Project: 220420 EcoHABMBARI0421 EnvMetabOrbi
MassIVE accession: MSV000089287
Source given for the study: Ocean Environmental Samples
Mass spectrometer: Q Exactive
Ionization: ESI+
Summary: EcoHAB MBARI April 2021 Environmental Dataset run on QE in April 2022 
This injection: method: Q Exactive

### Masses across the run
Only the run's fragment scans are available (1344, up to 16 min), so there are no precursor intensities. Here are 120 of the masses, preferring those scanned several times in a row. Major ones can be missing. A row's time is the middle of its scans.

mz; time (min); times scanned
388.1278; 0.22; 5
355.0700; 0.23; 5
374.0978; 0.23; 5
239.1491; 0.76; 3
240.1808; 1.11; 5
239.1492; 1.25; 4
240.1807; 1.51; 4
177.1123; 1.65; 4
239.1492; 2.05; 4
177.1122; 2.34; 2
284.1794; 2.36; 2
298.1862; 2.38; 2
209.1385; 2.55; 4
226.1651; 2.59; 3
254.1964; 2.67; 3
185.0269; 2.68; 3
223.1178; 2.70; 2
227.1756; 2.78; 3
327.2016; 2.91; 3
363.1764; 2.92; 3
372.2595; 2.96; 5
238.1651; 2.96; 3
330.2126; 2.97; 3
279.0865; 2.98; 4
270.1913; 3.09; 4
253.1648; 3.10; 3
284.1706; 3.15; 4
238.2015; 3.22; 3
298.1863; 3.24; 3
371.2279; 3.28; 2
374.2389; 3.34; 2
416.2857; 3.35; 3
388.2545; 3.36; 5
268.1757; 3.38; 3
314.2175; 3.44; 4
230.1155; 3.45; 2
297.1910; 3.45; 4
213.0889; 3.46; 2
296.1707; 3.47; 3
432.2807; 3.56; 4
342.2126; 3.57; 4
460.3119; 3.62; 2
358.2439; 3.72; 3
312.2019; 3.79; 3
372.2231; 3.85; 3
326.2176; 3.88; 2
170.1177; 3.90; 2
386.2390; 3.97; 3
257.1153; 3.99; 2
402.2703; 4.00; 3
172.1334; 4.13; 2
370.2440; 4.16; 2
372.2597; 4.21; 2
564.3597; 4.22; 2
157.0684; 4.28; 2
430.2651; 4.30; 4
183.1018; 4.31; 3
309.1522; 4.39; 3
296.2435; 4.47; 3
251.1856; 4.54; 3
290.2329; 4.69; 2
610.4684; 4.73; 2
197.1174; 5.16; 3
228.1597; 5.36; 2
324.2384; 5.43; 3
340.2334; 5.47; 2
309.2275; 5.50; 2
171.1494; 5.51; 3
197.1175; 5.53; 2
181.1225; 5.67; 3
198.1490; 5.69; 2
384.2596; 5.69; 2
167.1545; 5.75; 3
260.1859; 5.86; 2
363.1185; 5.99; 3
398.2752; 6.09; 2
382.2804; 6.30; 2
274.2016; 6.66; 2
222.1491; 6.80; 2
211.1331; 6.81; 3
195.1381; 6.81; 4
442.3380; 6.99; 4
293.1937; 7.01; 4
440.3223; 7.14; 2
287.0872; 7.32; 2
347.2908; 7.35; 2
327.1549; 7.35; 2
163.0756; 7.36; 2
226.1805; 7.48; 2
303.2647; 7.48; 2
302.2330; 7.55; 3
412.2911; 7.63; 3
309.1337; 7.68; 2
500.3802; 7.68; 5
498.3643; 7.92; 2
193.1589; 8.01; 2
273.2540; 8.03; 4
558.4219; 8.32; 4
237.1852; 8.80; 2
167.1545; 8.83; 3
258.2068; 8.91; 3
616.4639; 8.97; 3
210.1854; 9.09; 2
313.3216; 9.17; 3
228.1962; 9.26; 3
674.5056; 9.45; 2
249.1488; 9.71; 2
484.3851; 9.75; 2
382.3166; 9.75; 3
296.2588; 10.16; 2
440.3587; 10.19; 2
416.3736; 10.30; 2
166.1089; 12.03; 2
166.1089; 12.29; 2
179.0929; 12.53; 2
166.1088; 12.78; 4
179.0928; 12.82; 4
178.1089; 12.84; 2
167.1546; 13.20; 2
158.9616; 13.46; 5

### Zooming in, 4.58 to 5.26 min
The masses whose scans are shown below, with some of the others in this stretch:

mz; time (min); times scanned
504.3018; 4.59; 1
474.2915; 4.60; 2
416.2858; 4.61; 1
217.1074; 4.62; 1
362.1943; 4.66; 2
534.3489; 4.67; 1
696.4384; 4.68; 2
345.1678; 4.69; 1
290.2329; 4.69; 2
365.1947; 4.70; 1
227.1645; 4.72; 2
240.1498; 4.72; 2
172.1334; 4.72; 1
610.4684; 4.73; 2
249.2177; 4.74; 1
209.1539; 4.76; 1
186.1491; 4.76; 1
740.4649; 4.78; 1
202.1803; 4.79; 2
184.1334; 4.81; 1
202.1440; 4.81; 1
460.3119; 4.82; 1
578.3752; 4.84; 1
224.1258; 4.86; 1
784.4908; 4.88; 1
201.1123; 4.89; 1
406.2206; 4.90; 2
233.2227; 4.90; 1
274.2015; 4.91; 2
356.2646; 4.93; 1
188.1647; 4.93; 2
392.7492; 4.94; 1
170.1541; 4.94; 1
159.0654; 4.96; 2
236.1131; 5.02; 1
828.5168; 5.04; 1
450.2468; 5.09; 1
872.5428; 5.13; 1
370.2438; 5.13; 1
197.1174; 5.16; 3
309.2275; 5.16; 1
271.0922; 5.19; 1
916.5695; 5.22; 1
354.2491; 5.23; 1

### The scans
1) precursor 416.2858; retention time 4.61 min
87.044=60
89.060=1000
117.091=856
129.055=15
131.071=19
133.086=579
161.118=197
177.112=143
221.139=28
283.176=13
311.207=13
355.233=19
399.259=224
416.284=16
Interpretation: Likely 3,6,9,12,15,18,21,24-octaoxahexacosan-1-ol, CCOCCOCCOCCOCCOCCOCCOCCOCCO (C18H38O9, [M+NH4]+). (p = 0.72). Likely class: Organooxygen compounds.
Candidates for C18H38O9 [M+NH4]+, with the chance of each: 3,6,9,12,15,18,21,24-octaoxahexacosan-1-ol, CCOCCOCCOCCOCCOCCOCCOCCOCCO, p=0.72; none of these, p=0.28
Assigned peaks: 87.044: C4H7O2+; 89.060: C4H9O2+; 117.091: C6H13O2+; 133.086: C6H13O3+; 161.118: C8H17O3+; 177.112: C8H17O4+; 399.259: C18H39O9+; 416.284: precursor

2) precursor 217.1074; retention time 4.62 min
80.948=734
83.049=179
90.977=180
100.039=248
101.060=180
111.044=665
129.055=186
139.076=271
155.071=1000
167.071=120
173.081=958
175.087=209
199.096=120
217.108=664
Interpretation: Likely formula C10H16O5 ([M+H]+, ion C10H17O5+). (p = 0.74).
Candidates, with the chance of each: Lactone G (AA-DEG), O=C1CCCCC(=O)OCCOCCO1 as [M+H]+, p=0.29; bis(2-hydroxyethyl) hexanedioate, O=C(CCCCC(=O)OCCO)OCCO as [M+H-H2O]+, p=0.05; none of these, p=0.66
Assigned peaks: 83.049: C5H7O+; 101.060: C5H9O2+; 111.044: C6H7O2+; 129.055: C6H9O3+; 139.076: C8H11O2+; 155.071: C8H11O3+; 167.071: C9H11O3+; 173.081: C8H13O4+; 199.096: C10H15O4+; 217.108: precursor

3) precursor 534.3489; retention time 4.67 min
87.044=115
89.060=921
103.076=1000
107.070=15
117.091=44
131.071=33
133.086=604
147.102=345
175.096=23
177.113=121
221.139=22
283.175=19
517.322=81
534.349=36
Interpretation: Likely COCCOCCOCCOCCOCCOCCOCCOCCOCCOCCOCCO (C23H48O12, [M+NH4]+). (p = 0.77). Likely class: Organooxygen compounds.
Candidates for C23H48O12 [M+NH4]+, with the chance of each: COCCOCCOCCOCCOCCOCCOCCOCCOCCOCCOCCO, p=0.77; none of these, p=0.23
Assigned peaks: 87.044: C4H7O2+; 89.060: C4H9O2+; 103.076: C5H11O2+; 117.091: C6H13O2+; 133.086: C6H13O3+; 147.102: C7H15O3+; 177.113: C8H17O4+; 517.322: C23H49O12+; 534.349: precursor

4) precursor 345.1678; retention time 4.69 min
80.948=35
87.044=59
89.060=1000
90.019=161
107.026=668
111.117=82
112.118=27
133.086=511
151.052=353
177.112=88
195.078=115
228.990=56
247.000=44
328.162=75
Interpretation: Tentatively OCCOCCOCCOCCOCCOCCOCCCl (C14H29ClO7, [M+H]+). (p = 0.56). Likely class: Organooxygen compounds.
Candidates for C14H29ClO7 [M+H]+, with the chance of each: OCCOCCOCCOCCOCCOCCOCCCl, p=0.56; none of these, p=0.44
Assigned peaks: 87.044: C4H7O2+; 89.060: C4H9O2+; 107.026: C4H8ClO+; 111.117: C8H15+; 133.086: C6H13O3+; 151.052: C6H12ClO2+; 177.112: C8H17O4+; 195.078: C8H16ClO3+

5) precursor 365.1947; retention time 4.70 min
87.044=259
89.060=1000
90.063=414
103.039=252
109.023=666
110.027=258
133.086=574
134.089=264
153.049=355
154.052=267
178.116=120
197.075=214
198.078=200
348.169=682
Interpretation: Neutral losses: NH3 to 348.169. Fragments with one fitting formula: 133.086 C6H13O3+, 103.039 C4H7O3+, 89.060 C4H9O2+, 87.044 C4H7O2+. Commonly read as 133.086 (polyethylene glycol unit), 89.060 (polyethylene glycol unit), though other structures fit.

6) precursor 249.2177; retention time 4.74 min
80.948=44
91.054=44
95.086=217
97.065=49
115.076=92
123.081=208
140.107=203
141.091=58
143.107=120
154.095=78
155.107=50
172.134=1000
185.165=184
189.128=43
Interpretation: Ranked ion formulas (unconfirmed): C12H29N2O3+ 0.44.

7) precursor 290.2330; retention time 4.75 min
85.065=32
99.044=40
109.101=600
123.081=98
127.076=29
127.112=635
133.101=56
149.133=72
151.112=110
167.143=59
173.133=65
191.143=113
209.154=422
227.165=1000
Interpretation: Best ion formula, uncertain: C15H32NO4+. (p = 0.85).
Assigned peaks: 109.101: C8H13+; 123.081: C8H11O+; 127.112: C8H15O+; 133.101: C10H13+; 149.133: C11H17+; 151.112: C10H15O+; 173.133: C13H17+; 191.143: C13H19O+; 209.154: C13H21O2+; 227.165: C13H23O3+

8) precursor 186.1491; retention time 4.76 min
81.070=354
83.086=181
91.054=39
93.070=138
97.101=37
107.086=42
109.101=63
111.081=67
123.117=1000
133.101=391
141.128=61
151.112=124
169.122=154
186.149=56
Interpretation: The ion is C10H20NO2+. (p = 0.99).
Assigned peaks: 81.070: C6H9+; 83.086: C6H11+; 93.070: C7H9+; 107.086: C8H11+; 109.101: C8H13+; 111.081: C7H11O+; 123.117: C9H15+; 133.101: C10H13+; 141.128: C9H17O+; 151.112: C10H15O+; 169.122: C10H17O2+; 186.149: precursor

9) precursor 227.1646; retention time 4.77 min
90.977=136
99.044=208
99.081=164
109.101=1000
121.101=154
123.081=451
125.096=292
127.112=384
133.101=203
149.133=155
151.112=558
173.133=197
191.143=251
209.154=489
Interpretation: Level 3: related to the [M+H]+ ion of 7-methylidene-10-oxo-4-propan-2-ylundec-5-enoic acid, C=C(C=CC(CCC(=O)O)C(C)C)CCC(C)=O, with -C2H2 (-26.0157 Da). Ion C13H23O3+, neutral C13H22O3. The link is tentative.
Assigned peaks: 99.044: C5H7O2+; 109.101: C8H13+; 121.101: C9H13+; 123.081: C8H11O+; 127.112: C8H15O+; 133.101: C10H13+; 149.133: C11H17+; 151.112: C10H15O+; 173.133: C13H17+; 191.143: C13H19O+; 209.154: C13H21O2+

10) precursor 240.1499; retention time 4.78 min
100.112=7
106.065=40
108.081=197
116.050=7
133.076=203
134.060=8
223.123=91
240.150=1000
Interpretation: [M+H]+ of Ditolylguanidine (C15H17N3); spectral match. Cc1ccccc1NC(=N)Nc1ccccc1C. Class: Benzenoids > Benzene and substituted derivatives.
Assigned peaks: 106.065: C7H8N+; 108.081: C7H10N+; 116.050: C8H6N+; 133.076: C8H9N2+; 223.123: C15H15N2+; 240.150: precursor

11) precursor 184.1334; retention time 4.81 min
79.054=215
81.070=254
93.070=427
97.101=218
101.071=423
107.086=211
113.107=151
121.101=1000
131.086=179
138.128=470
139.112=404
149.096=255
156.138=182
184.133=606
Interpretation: The ion is C10H18NO2+. (p = 1.00).
Assigned peaks: 79.054: C6H7+; 81.070: C6H9+; 93.070: C7H9+; 97.101: C7H13+; 107.086: C8H11+; 121.101: C9H13+; 131.086: C10H11+; 138.128: C9H16N+; 139.112: C9H15O+; 149.096: C10H13O+; 156.138: C9H18NO+; 184.133: precursor

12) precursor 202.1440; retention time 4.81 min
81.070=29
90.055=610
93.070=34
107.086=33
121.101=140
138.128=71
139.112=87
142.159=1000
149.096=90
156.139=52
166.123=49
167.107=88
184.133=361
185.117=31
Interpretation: Likely formula C10H19NO3 ([M+H]+, ion C10H20NO3+). (p = 0.84).
Assigned peaks: 90.055: C3H8NO2+; 121.101: C9H13+; 138.128: C9H16N+; 139.112: C9H15O+; 149.096: C10H13O+; 156.139: C9H18NO+; 166.123: C10H16NO+; 167.107: C10H15O2+; 184.133: C10H18NO2+

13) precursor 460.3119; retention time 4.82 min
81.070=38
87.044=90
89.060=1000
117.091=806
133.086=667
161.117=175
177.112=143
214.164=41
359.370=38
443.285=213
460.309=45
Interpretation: Likely PEG-10EO, CCOCCOCCOCCOCCOCCOCCOCCOCCOCCO (C20H42O10, [M+NH4]+). (p = 0.73). Likely class: Organooxygen compounds.
Candidates for C20H42O10 [M+NH4]+, with the chance of each: PEG-10EO, CCOCCOCCOCCOCCOCCOCCOCCOCCOCCO, p=0.73; none of these, p=0.27
Assigned peaks: 87.044: C4H7O2+; 89.060: C4H9O2+; 117.091: C6H13O2+; 133.086: C6H13O3+; 161.117: C8H17O3+; 177.112: C8H17O4+; 443.285: C20H43O10+; 460.309: precursor

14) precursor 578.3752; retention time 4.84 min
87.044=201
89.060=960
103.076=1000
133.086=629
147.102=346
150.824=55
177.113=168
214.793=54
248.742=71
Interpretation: Tentatively COCCOCCOCCOCCOCCOCCOCCOCCOCCOCCOCCOCCO (C25H52O13, [M+NH4]+). (p = 0.70). Likely class: Organooxygen compounds.
Candidates for C25H52O13 [M+NH4]+, with the chance of each: COCCOCCOCCOCCOCCOCCOCCOCCOCCOCCOCCOCCO, p=0.70; none of these, p=0.30
Assigned peaks: 87.044: C4H7O2+; 89.060: C4H9O2+; 103.076: C5H11O2+; 133.086: C6H13O3+; 147.102: C7H15O3+; 177.113: C8H17O4+

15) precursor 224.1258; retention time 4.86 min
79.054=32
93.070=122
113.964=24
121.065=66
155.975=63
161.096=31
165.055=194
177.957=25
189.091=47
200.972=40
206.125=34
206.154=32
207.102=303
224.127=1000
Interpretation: Elutes with scan 12, and together they fit one molecule, C10H19NO3, as [M+H]+ there and [M+Na]+ here. That would make the ion C10H19NNaO3+.

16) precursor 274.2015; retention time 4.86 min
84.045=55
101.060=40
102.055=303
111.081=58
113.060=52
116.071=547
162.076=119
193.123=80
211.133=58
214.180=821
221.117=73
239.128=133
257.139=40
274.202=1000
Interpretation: Likely formula C14H27NO4 ([M+H]+, ion C14H28NO4+). (p = 0.95).
Candidates for C14H27NO4 [M+H]+, with the chance of each: 3-[2-carboxyethyl(octyl)amino]propanoic acid, CCCCCCCCN(CCC(=O)O)CCC(=O)O, p=0.36; 3-[2-carboxyethyl(2-ethylhexyl)amino]propanoic acid, CCCCC(CC)CN(CCC(=O)O)CCC(=O)O, p=0.18; none of these, p=0.46
Assigned peaks: 84.045: C4H6NO+; 101.060: C5H9O2+; 102.055: C4H8NO2+; 111.081: C7H11O+; 113.060: C6H9O2+; 116.071: C5H10NO2+; 162.076: C6H12NO4+; 193.123: C12H17O2+; 211.133: C12H19O3+; 214.180: C12H24NO2+; 274.202: precursor

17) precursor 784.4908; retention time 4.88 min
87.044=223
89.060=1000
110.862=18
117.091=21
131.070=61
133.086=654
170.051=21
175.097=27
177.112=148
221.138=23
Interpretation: Likely HO-PEG17-OH, OCCOCCOCCOCCOCCOCCOCCOCCOCCOCCOCCOCCOCCOCCOCCOCCOCCO (C34H70O18, [M+NH4]+). (p = 0.87). Likely class: Organooxygen compounds.
Candidates for C34H70O18 [M+NH4]+, with the chance of each: HO-PEG17-OH, OCCOCCOCCOCCOCCOCCOCCOCCOCCOCCOCCOCCOCCOCCOCCOCCOCCO, p=0.87; none of these, p=0.13
Assigned peaks: 87.044: C4H7O2+; 89.060: C4H9O2+; 131.070: C6H11O3+; 133.086: C6H13O3+; 177.112: C8H17O4+

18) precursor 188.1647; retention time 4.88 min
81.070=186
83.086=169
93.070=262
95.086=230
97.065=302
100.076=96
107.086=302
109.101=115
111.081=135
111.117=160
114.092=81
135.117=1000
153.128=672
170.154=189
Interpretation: The ion is C10H22NO2+. (p = 1.00).
Assigned peaks: 81.070: C6H9+; 83.086: C6H11+; 93.070: C7H9+; 95.086: C7H11+; 97.065: C6H9O+; 100.076: C5H10NO+; 107.086: C8H11+; 109.101: C8H13+; 111.081: C7H11O+; 111.117: C8H15+; 114.092: C6H12NO+; 135.117: C10H15+; 153.128: C10H17O+; 170.154: C10H20NO+

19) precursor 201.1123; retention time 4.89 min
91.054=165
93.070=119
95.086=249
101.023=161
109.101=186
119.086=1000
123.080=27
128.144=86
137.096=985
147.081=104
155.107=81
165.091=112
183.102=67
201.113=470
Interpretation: The ion is C10H17O4+. (p = 1.00).
Assigned peaks: 91.054: C7H7+; 93.070: C7H9+; 95.086: C7H11+; 101.023: C4H5O3+; 109.101: C8H13+; 119.086: C9H11+; 137.096: C9H13O+; 147.081: C10H11O+; 155.107: C9H15O2+; 165.091: C10H13O2+; 183.102: C10H15O3+; 201.113: precursor

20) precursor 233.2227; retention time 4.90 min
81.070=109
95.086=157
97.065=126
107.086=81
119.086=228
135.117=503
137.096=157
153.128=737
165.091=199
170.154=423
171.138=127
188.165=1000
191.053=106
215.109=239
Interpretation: Best ion formula, uncertain: C12H29N2O2+. This ion alone may not settle the call.

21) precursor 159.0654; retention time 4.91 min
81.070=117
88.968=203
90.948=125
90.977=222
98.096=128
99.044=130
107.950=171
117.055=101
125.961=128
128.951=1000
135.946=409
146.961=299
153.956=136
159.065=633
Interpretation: Best ion formula, uncertain: C7H11O4+. A better scan would help confirm this. Much of the strong signal is not assigned to this ion.

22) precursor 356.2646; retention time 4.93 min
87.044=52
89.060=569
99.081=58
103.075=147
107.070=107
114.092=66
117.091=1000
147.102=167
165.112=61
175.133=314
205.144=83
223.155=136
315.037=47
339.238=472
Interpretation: Likely formula C16H34O7 ([M+NH4]+, ion C16H38NO7+). (p = 0.99).
Candidates for C16H34O7 [M+NH4]+, with the chance of each: CC(CO)OCC(C)OCC(C)OCC(C)OCCOCCO (in silico), p=0.14; CC(O)COC(C)COC(C)COC(C)COCCOCCO, p=0.11; OCCCOCCCOCCCOCCCOCCOCCO (in silico), p=0.03; none of these, p=0.72
Assigned peaks: 87.044: C4H7O2+; 89.060: C4H9O2+; 99.081: C6H11O+; 103.075: C5H11O2+; 107.070: C4H11O3+; 117.091: C6H13O2+; 147.102: C7H15O3+; 165.112: C7H17O4+; 175.133: C9H19O3+; 223.155: C10H23O5+; 339.238: C16H35O7+

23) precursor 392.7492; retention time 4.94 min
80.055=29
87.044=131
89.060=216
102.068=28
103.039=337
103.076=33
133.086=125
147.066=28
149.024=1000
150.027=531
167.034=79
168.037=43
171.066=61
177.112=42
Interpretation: Fragments with one fitting formula: 171.066 C8H11O4+, 133.086 C6H13O3+, 103.039 C4H7O3+, 89.060 C4H9O2+, 87.044 C4H7O2+. Commonly read as 89.060 (polyethylene glycol unit), though other structures fit.

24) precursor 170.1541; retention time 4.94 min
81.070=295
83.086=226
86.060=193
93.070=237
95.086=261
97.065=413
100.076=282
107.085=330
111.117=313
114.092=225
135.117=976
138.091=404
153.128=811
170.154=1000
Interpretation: The ion is C10H20NO+. (p = 1.00).
Assigned peaks: 81.070: C6H9+; 83.086: C6H11+; 86.060: C4H8NO+; 93.070: C7H9+; 95.086: C7H11+; 97.065: C6H9O+; 100.076: C5H10NO+; 107.085: C8H11+; 111.117: C8H15+; 114.092: C6H12NO+; 135.117: C10H15+; 153.128: C10H17O+; 170.154: precursor

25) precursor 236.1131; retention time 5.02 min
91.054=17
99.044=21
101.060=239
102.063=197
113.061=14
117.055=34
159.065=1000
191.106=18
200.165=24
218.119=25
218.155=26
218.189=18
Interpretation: Likely triacetin, CC(=O)OCC(COC(C)=O)OC(C)=O (C9H14O6, [M+NH4]+). (p = 0.73).
Candidates for C9H14O6 [M+NH4]+, with the chance of each: triacetin, CC(=O)OCC(COC(C)=O)OC(C)=O, p=0.73; 1,1-diacetyloxypropan-2-yl acetate, CC(=O)OC(C)C(OC(C)=O)OC(C)=O, p=0.06; none of these, p=0.21
Assigned peaks: 101.060: C5H9O2+; 159.065: C7H11O4+

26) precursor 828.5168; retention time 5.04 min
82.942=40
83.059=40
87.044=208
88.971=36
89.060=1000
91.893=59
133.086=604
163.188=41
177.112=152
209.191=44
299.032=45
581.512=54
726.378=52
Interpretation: Tentatively OCCOCCOCCOCCOCCOCCOCCOCCOCCOCCOCCOCCOCCOCCOCCOCCOCCOCCO (C36H74O19, [M+NH4]+). (p = 0.68).
Candidates for C36H74O19 [M+NH4]+, with the chance of each: OCCOCCOCCOCCOCCOCCOCCOCCOCCOCCOCCOCCOCCOCCOCCOCCOCCOCCO, p=0.68; none of these, p=0.32
Assigned peaks: 87.044: C4H7O2+; 89.060: C4H9O2+; 133.086: C6H13O3+; 177.112: C8H17O4+; 209.191: C14H25O+

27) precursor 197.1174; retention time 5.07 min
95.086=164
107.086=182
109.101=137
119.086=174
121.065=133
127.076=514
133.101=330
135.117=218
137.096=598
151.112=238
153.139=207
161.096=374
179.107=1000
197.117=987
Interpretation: Tentatively Loliolide, CC1(C)CC(O)CC2(C)OC(=O)C=C12 (C11H16O3, [M+H]+). (p = 0.66). Likely class: Benzofurans.
Candidates for C11H16O3 [M+H]+, with the chance of each: Loliolide, CC1(C)CC(O)CC2(C)OC(=O)C=C12, p=0.66; none of these, p=0.34
Assigned peaks: 95.086: C7H11+; 107.086: C8H11+; 109.101: C8H13+; 119.086: C9H11+; 121.065: C8H9O+; 127.076: C7H11O2+; 133.101: C10H13+; 135.117: C10H15+; 137.096: C9H13O+; 151.112: C10H15O+; 161.096: C11H13O+; 179.107: C11H15O2+; 197.117: precursor

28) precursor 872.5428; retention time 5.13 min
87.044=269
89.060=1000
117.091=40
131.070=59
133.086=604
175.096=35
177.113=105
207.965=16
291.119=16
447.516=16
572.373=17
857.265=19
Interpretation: Likely OCCOCCOCCOCCOCCOCCOCCOCCOCCOCCOCCOCCOCCOCCOCCOCCOCCOCCOCCO (C38H78O20, [M+NH4]+). (p = 0.73). Likely class: Organooxygen compounds.
Candidates for C38H78O20 [M+NH4]+, with the chance of each: OCCOCCOCCOCCOCCOCCOCCOCCOCCOCCOCCOCCOCCOCCOCCOCCOCCOCCOCCO, p=0.73; none of these, p=0.27
Assigned peaks: 87.044: C4H7O2+; 89.060: C4H9O2+; 117.091: C6H13O2+; 131.070: C6H11O3+; 133.086: C6H13O3+; 177.113: C8H17O4+

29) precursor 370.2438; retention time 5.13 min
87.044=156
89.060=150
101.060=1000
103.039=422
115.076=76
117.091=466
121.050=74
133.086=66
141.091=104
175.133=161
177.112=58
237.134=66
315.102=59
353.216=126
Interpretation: Likely formula C16H32O8 ([M+NH4]+, ion C16H36NO8+). (p = 0.91).
Assigned peaks: 87.044: C4H7O2+; 89.060: C4H9O2+; 101.060: C5H9O2+; 103.039: C4H7O3+; 115.076: C6H11O2+; 117.091: C6H13O2+; 121.050: C4H9O4+; 133.086: C6H13O3+; 141.091: C8H13O2+; 175.133: C9H19O3+; 177.112: C8H17O4+; 237.134: C10H21O6+

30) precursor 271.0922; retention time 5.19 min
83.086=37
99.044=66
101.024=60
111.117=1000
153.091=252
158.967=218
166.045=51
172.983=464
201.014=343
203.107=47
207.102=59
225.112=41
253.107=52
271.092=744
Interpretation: Reads as metal adduct ion. (p = 0.57)

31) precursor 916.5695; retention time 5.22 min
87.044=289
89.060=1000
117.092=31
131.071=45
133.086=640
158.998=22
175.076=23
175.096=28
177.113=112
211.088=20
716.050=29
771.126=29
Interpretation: Likely OCCOCCOCCOCCOCCOCCOCCOCCOCCOCCOCCOCCOCCOCCOCCOCCOCCOCCOCCOCCO (C40H82O21, [M+NH4]+). (p = 0.77).
Candidates for C40H82O21 [M+NH4]+, with the chance of each: OCCOCCOCCOCCOCCOCCOCCOCCOCCOCCOCCOCCOCCOCCOCCOCCOCCOCCOCCOCCO, p=0.77; none of these, p=0.23
Assigned peaks: 87.044: C4H7O2+; 89.060: C4H9O2+; 131.071: C6H11O3+; 133.086: C6H13O3+; 177.113: C8H17O4+

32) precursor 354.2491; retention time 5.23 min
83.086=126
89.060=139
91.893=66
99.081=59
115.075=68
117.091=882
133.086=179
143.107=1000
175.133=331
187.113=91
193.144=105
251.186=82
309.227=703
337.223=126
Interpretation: Best ion formula, uncertain: C16H36NO7+. (p = 0.78).
Candidates for C16H32O7 [M+NH4]+, with the chance of each: CCCCCC(=O)OCCOCCOCCOCCOCCO, p=0.12; none of these, p=0.88
Assigned peaks: 83.086: C6H11+; 89.060: C4H9O2+; 99.081: C6H11O+; 115.075: C6H11O2+; 117.091: C6H13O2+; 133.086: C6H13O3+; 143.107: C8H15O2+; 175.133: C9H19O3+; 187.113: C13H15O+; 193.144: C9H21O4+; 251.186: C12H27O5+; 309.227: C15H33O6+; 337.223: C16H33O7+

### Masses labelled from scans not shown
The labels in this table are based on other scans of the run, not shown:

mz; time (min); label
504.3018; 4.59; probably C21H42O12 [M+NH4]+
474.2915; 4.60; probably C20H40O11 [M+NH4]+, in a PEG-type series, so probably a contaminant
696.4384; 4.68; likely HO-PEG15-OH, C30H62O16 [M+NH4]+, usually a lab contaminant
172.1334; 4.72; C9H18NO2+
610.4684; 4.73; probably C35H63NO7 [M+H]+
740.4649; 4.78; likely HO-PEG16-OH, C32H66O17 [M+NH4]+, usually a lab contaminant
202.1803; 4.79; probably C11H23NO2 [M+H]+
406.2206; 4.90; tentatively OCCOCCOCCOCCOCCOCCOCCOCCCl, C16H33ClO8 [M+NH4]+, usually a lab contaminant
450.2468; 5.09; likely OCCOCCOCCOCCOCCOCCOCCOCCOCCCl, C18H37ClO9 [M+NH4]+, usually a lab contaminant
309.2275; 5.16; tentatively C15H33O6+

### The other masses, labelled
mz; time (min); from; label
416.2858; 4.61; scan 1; likely 3,6,9,12,15,18,21,24-octaoxahexacosan-1-ol, C18H38O9 [M+NH4]+, usually a lab contaminant
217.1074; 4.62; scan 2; probably C10H16O5 [M+H]+
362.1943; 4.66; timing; probably [M+NH4]+ of the molecule that gives 345.1678 (tentatively OCCOCCOCCOCCOCCOCCOCCCl), usually a lab contaminant
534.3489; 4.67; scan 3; likely COCCOCCOCCOCCOCCOCCOCCOCCOCCOCCOCCO, C23H48O12 [M+NH4]+, usually a lab contaminant
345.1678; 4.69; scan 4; tentatively OCCOCCOCCOCCOCCOCCOCCCl, C14H29ClO7 [M+H]+, usually a lab contaminant
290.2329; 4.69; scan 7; tentatively C15H32NO4+
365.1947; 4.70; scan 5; unknown
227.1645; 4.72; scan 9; probably C13H22O3 [M+H]+
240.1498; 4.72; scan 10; putatively Ditolylguanidine, C15H17N3 [M+H]+, usually a lab contaminant
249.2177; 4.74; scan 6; unknown
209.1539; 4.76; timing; probably [M+H-H2O]+ of the molecule that gives 227.1645 (C13H22O3)
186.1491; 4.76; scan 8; C10H20NO2+
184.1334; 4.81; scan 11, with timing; probably [M+H-H2O]+ of the molecule that gives 202.1440 (C10H19NO3)
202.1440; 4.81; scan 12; probably C10H19NO3 [M+H]+
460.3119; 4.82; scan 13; likely PEG-10EO, C20H42O10 [M+NH4]+, usually a lab contaminant
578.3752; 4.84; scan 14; tentatively COCCOCCOCCOCCOCCOCCOCCOCCOCCOCCOCCOCCO, C25H52O13 [M+NH4]+, usually a lab contaminant
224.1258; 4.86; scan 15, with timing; probably [M+Na]+ of the molecule that gives 202.1440 (C10H19NO3)
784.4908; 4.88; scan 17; likely HO-PEG17-OH, C34H70O18 [M+NH4]+, usually a lab contaminant
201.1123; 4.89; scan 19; C10H17O4+
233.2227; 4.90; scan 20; tentatively C12H29N2O2+
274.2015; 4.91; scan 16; probably C14H27NO4 [M+H]+
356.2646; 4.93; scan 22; probably C16H34O7 [M+NH4]+
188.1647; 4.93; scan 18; C10H22NO2+
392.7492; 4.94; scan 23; unknown
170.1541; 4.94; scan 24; C10H20NO+
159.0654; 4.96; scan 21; tentatively C7H11O4+ (the spectrum may be mixed)
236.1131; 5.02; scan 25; likely triacetin, C9H14O6 [M+NH4]+
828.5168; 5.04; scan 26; tentatively OCCOCCOCCOCCOCCOCCOCCOCCOCCOCCOCCOCCOCCOCCOCCOCCOCCOCCO, C36H74O19 [M+NH4]+, usually a lab contaminant
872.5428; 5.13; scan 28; likely OCCOCCOCCOCCOCCOCCOCCOCCOCCOCCOCCOCCOCCOCCOCCOCCOCCOCCOCCO, C38H78O20 [M+NH4]+, usually a lab contaminant
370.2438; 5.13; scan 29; probably C16H32O8 [M+NH4]+
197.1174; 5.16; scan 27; tentatively Loliolide, C11H16O3 [M+H]+
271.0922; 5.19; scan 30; probably a metal adduct ion
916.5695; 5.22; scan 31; likely OCCOCCOCCOCCOCCOCCOCCOCCOCCOCCOCCOCCOCCOCCOCCOCCOCCOCCOCCOCCO, C40H82O21 [M+NH4]+, usually a lab contaminant
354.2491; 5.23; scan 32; tentatively C16H36NO7+

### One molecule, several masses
- At 4.69 min, 2 masses probably come from one molecule, tentatively OCCOCCOCCOCCOCCOCCOCCCl (C14H29ClO7), usually a lab contaminant: 345.1678 [M+H]+ and 362.1943 [M+NH4]+.
- At 4.72 min, 2 masses probably come from one molecule, C13H22O3: 227.1645 [M+H]+ and 209.1539 [M+H-H2O]+.
- At 4.81 min, 3 masses probably come from one molecule, C10H19NO3: 202.1440 [M+H]+, 224.1258 [M+Na]+ and 184.1334 [M+H-H2O]+.